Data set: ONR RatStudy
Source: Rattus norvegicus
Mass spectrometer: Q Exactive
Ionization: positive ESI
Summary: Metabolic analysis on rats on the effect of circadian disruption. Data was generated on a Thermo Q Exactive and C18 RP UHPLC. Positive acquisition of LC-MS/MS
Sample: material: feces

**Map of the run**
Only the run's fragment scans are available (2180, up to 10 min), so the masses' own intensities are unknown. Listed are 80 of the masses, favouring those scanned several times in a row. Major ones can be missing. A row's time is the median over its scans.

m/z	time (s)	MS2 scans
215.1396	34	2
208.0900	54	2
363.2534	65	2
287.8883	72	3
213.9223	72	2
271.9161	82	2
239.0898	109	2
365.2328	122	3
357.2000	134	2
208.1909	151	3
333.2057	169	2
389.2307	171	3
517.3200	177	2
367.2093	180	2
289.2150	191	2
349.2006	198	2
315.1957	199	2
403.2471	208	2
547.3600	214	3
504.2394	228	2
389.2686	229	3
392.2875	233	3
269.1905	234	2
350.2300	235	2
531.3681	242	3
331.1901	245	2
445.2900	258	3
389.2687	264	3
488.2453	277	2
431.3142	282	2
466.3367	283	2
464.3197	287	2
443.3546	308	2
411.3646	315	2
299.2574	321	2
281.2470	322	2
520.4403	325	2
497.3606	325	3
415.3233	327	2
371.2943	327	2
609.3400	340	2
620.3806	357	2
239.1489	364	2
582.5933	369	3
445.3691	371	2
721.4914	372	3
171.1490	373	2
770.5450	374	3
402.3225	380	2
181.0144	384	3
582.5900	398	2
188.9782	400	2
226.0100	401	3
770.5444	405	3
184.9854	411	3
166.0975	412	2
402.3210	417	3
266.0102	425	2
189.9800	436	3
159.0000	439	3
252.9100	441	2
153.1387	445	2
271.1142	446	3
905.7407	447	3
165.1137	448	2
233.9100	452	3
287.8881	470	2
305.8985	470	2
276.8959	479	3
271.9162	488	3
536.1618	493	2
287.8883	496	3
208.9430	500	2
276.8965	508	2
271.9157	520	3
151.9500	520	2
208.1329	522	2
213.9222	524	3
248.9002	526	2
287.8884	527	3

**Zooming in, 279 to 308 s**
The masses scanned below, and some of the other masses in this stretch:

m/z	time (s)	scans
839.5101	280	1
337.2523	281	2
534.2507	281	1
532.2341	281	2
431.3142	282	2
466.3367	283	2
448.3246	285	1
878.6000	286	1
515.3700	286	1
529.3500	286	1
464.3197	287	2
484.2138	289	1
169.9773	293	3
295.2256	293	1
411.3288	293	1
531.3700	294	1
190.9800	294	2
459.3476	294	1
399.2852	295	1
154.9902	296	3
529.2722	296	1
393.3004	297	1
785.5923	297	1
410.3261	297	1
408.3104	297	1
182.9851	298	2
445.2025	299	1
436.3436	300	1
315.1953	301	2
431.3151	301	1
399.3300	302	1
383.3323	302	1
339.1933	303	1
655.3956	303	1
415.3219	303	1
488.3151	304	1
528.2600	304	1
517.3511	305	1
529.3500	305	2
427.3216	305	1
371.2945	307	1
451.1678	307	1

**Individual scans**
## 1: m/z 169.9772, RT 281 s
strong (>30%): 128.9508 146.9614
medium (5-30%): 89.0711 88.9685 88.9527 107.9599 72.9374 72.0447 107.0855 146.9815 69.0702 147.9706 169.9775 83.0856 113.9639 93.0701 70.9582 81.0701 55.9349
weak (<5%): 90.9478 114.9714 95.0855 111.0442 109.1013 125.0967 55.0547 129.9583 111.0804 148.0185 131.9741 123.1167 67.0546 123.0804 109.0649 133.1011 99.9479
Reads as metal adduct ion.

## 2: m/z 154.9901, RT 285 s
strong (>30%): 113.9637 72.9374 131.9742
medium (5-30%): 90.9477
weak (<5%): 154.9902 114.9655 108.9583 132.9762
Reads as inorganic or metal-containing ion.

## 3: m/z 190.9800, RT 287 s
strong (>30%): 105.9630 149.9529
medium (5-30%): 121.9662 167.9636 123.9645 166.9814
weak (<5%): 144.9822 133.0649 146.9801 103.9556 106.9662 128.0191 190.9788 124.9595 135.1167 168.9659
Reads as inorganic or metal-containing ion.

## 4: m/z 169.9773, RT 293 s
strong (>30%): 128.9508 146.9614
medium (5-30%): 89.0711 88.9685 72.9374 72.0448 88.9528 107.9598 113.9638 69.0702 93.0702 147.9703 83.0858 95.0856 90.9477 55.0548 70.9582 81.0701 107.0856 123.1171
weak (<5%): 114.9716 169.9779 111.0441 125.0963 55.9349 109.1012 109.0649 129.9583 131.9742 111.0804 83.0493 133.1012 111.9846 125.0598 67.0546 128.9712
Reads as metal adduct ion.

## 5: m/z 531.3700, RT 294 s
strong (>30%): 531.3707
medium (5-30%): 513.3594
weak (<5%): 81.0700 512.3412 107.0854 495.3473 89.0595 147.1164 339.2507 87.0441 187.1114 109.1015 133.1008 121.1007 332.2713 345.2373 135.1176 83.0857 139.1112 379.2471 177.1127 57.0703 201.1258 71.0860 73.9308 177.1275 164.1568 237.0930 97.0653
Tentative composition C32H51O6+.
Fragment ions: 57.0703 C4H9+; 71.0860 C5H11+; 81.0700 C6H9+; 83.0857 C6H11+; 87.0441 C4H7O2+; 97.0653 C6H9O+; 107.0854 C8H11+; 109.1015 C8H13+; 121.1007 C9H13+; 133.1008 C10H13+; 135.1176 C10H15+; 139.1112 C9H15O+; 147.1164 C11H15+; 177.1275 C12H17O+; 187.1114 C13H15O+; 332.2713 C22H36O2+•; 339.2507 C20H35O4+; 379.2471 C22H35O5+; 495.3473 C32H47O4+ loss of 2 H2O; 513.3594 C32H49O5+ loss of H2O; 531.3707 C32H51O6+ precursor

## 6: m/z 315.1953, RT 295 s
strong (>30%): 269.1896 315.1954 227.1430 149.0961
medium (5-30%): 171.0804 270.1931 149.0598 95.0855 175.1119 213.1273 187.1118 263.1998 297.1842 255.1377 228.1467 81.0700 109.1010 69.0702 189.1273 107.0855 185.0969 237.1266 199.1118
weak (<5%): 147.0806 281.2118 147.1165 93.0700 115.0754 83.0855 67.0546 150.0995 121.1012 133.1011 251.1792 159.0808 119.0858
[M+H]+ of C20H26O3; a weak lead is CC(C)c1ccc2c(c1)C(=O)CC1C(C)(C(=O)O)CCCC21C or something close to it.
Candidates for C20H26O3 [M+H]+, with the chance of each: CC(C)c1ccc2c(c1)C(=O)CC1C(C)(C(=O)O)CCCC21C, p=0.48; CC(C)c1cc2c(cc1O)C1(C)CCCC3(C)C(=O)OC(C2)C31, p=0.06; CC(C)c1cc2c(cc1O)C13CCCC(C)(COC1=O)C3CC2, p=0.04; none of these, p=0.42
Fragment ions: 69.0702 C5H9+; 81.0700 C6H9+; 93.0700 C7H9+; 95.0855 C7H11+; 107.0855 C8H11+; 109.1010 C8H13+; 115.0754 C6H11O2+; 147.0806 C10H11O+; 147.1165 C11H15+; 149.0598 C9H9O2+; 149.0961 C10H13O+; 171.0804 C12H11O+; 175.1119 C12H15O+; 185.0969 C13H13O+; 187.1118 C13H15O+; 189.1273 C13H17O+; 199.1118 C14H15O+; 213.1273 C15H17O+; 227.1430 C16H19O+ loss of C4H8O2; 237.1266 C17H17O+; 255.1377 C17H19O2+ loss of C3H8O; 269.1896 C19H25O+ loss of CH2O2; 297.1842 C20H25O2+ loss of H2O; 315.1954 C20H27O3+ precursor

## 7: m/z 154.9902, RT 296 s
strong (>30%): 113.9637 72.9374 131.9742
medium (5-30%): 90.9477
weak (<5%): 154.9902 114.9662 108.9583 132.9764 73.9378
Reads as inorganic or metal-containing ion.

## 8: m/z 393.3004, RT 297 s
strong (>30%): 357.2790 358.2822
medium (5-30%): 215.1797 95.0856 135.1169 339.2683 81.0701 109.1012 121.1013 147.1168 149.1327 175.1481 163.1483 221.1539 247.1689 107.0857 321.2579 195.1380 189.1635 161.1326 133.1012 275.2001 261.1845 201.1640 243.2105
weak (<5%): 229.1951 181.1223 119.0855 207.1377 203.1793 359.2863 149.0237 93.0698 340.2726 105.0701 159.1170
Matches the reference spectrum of Deoxycholic acid. Formula C24H40O4, ion [M+H]+, structure CC(CCC(=O)O)C1CCC2C3CCC4CC(O)CCC4(C)C3CC(O)C12C. The isomer CC(CCC(=O)O)C1CCC2C3CCC4C(O)C(O)CCC4(C)C3CCC12C fits about as well.
Fragment ions: 81.0701 C6H9+; 93.0698 C7H9+; 95.0856 C7H11+; 107.0857 C8H11+; 109.1012 C8H13+; 119.0855 C9H11+; 121.1013 C9H13+; 133.1012 C10H13+; 135.1169 C10H15+; 147.1168 C11H15+; 149.0237 C8H5O3+; 149.1327 C11H17+; 159.1170 C12H15+; 161.1326 C12H17+; 163.1483 C12H19+; 175.1481 C13H19+; 181.1223 C11H17O2+; 189.1635 C14H21+; 195.1380 C12H19O2+; 201.1640 C15H21+; 203.1793 C15H23+; 207.1377 C13H19O2+; 215.1797 C16H23+; 221.1539 C14H21O2+; 229.1951 C17H25+; 243.2105 C18H27+; 247.1689 C16H23O2+; 261.1845 C17H25O2+; 275.2001 C18H27O2+; 321.2579 C24H33+; 339.2683 C24H35O+ loss of 3 H2O; 357.2790 C24H37O2+ loss of 2 H2O

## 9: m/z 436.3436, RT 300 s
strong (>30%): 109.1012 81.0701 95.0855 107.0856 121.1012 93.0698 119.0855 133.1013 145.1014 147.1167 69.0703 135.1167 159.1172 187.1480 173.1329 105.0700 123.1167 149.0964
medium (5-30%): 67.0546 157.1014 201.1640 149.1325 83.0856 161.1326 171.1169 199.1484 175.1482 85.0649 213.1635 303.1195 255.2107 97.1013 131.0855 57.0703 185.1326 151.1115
Tentative formulas, best first: C26H46NO4+ 0.76. Top candidate: [M+H]+ of C26H45NO4. If C26H46NO4+: fragment formulas: 213.1635 C16H21+, 201.1640 C15H21+, 199.1484 C15H19+, 187.1480 C14H19+, 185.1326 C14H17+, 175.1482 C13H19+, 173.1329 C13H17+, 171.1169 C13H15+, 161.1326 C12H17+, 159.1172 C12H15+, 157.1014 C12H13+, 151.1115 C10H15O+, 149.1325 C11H17+, 149.0964 C10H13O+, 147.1167 C11H15+, 145.1014 C11H13+, 135.1167 C10H15+, 133.1013 C10H13+, 131.0855 C10H11+, 123.1167 C9H15+, 121.1012 C9H13+, 119.0855 C9H11+, 109.1012 C8H13+, 107.0856 C8H11+, 105.0700 C8H9+, 97.1013 C7H13+, 95.0855 C7H11+, 93.0698 C7H9+, 85.0649 C5H9O+, 83.0856 C6H11+, 81.0701 C6H9+, 69.0703 C5H9+, 67.0546 C5H7+, 57.0703 C4H9+.

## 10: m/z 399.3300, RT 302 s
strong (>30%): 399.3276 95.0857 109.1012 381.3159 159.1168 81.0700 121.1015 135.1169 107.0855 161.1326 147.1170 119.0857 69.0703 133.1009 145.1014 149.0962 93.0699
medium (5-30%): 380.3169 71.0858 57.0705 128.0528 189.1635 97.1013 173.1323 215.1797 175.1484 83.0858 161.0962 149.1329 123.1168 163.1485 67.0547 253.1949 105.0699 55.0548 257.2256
Small ions: 173.1323 C13H17+, 163.1485 C12H19+, 161.1326 C12H17+, 159.1168 C12H15+, 149.1329 C11H17+, 147.1170 C11H15+, 145.1014 C11H13+, 135.1169 C10H15+, 133.1009 C10H13+, 123.1168 C9H15+, 121.1015 C9H13+, 119.0857 C9H11+, 109.1012 C8H13+, 107.0855 C8H11+, 105.0699 C8H9+, 97.1013 C7H13+, 95.0857 C7H11+, 93.0699 C7H9+, 83.0858 C6H11+, 81.0700 C6H9+, 71.0858 C5H11+, 69.0703 C5H9+, 67.0547 C5H7+, 57.0705 C4H9+, 55.0548 C4H7+. Tentative formulas, best first: C24H47O2S+ 0.35.

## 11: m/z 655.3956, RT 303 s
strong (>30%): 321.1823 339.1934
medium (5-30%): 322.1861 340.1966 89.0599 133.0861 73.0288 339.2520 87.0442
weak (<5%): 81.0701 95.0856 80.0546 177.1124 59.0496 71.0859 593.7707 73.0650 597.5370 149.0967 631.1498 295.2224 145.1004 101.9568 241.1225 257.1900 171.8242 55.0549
Tentative composition C40H56NaO6+.
Fragment ions: 73.0288 C3H5O2+; 87.0442 C4H7O2+; 321.1823 C20H26NaO2+

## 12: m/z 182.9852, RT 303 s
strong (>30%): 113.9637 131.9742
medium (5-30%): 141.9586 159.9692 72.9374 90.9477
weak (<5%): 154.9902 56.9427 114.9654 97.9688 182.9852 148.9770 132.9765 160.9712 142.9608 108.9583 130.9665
Reads as inorganic or metal-containing ion.

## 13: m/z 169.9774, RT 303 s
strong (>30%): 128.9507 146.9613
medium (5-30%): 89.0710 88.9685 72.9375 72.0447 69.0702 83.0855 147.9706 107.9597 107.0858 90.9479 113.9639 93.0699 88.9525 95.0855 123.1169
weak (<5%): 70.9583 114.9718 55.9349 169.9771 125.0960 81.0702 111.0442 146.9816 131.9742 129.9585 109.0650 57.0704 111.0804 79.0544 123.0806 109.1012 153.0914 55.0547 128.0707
Reads as metal adduct ion.

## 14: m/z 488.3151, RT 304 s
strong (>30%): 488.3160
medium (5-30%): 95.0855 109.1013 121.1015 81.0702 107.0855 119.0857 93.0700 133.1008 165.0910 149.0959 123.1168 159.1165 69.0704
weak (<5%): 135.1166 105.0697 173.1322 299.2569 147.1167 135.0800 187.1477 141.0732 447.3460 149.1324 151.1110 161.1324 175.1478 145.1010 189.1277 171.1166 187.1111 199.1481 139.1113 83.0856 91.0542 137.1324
Small ions: 173.1322 C13H17+, 171.1166 C13H15+, 161.1324 C12H17+, 159.1165 C12H15+, 149.1324 C11H17+, 147.1167 C11H15+, 145.1010 C11H13+, 137.1324 C10H17+, 135.1166 C10H15+, 133.1008 C10H13+, 123.1168 C9H15+, 121.1015 C9H13+, 119.0857 C9H11+, 109.1013 C8H13+, 107.0855 C8H11+, 105.0697 C8H9+, 95.0855 C7H11+, 93.0700 C7H9+, 91.0542 C7H7+, 83.0856 C6H11+, 81.0702 C6H9+, 69.0704 C5H9+. Tentative formulas, best first: C32H42NO3+ 0.30.

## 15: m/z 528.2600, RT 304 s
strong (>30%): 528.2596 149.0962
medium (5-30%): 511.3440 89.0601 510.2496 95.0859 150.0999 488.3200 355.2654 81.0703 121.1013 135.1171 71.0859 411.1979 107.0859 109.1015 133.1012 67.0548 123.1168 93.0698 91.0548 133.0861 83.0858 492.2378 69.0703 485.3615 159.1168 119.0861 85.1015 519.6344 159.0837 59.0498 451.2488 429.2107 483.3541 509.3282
Mass differences fit H2O to 510.2496, 2 H2O to 492.2378. Small ions: 159.1168 C12H15+, 135.1171 C10H15+, 133.1012 C10H13+, 123.1168 C9H15+, 121.1013 C9H13+, 119.0861 C9H11+, 109.1015 C8H13+, 107.0859 C8H11+, 95.0859 C7H11+, 93.0698 C7H9+, 91.0548 C7H7+, 89.0601 C4H9O2+, 85.1015 C6H13+, 83.0858 C6H11+, 81.0703 C6H9+, 71.0859 C5H11+, 69.0703 C5H9+, 67.0548 C5H7+, 59.0498 C3H7O+. Often a marker: 91.0548 (benzyl or tropylium), 89.0601 (polyethylene glycol unit); isomers are possible.

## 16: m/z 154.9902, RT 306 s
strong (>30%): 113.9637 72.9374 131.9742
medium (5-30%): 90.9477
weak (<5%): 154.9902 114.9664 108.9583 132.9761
Reads as inorganic or metal-containing ion.

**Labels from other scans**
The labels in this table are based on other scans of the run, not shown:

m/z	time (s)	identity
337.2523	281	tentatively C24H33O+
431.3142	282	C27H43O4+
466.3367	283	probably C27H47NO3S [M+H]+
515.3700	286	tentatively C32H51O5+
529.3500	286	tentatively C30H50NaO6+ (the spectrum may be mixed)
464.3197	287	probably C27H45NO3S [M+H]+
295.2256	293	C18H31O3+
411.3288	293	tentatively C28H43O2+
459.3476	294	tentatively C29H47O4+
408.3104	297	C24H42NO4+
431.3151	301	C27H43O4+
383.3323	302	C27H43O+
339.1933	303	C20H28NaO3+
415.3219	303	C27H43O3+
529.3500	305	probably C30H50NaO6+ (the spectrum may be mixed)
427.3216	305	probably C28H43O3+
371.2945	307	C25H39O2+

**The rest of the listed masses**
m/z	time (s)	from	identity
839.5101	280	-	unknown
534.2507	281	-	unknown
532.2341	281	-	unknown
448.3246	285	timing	probably [M+H-H2O]+ of the molecule that gives 466.3367 (C27H47NO3S)
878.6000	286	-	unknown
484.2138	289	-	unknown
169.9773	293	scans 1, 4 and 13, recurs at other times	probably a metal adduct ion (perhaps background, or a peak's tail)
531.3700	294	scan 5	tentatively C32H51O6+
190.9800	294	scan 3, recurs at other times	probably an inorganic or metal-containing ion (perhaps background, or a peak's tail)
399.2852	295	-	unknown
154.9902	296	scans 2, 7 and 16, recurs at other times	probably an inorganic or metal-containing ion (perhaps background, or a peak's tail)
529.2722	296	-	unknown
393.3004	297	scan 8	putatively Deoxycholic acid or an isomer, C24H40O4 [M+H]+
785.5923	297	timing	probably [2M+H]+ of the molecule that gives 393.3004 (putatively Deoxycholic acid or an isomer)
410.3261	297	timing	probably [M+NH4]+ of the molecule that gives 393.3004 (putatively Deoxycholic acid or an isomer)
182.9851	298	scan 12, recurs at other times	probably an inorganic or metal-containing ion (perhaps background, or a peak's tail)
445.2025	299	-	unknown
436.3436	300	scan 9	unknown
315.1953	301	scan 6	tentatively CC(C)c1ccc2c(c1)C(=O)CC1C(C)(C(=O)O)CCCC21C or an isomer, C20H26O3 [M+H]+
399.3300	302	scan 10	unknown
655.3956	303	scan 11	tentatively C40H56NaO6+
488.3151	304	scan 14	unknown
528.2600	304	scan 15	unknown
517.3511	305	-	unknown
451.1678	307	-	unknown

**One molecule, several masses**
- At 283 s, 2 masses probably come from one molecule, C27H47NO3S: 466.3367 [M+H]+ and 448.3246 [M+H-H2O]+.
- At 297 s, 3 masses probably come from one molecule, putatively Deoxycholic acid or an isomer (C24H40O4): 393.3004 [M+H]+, 410.3261 [M+NH4]+ and 785.5923 [2M+H]+.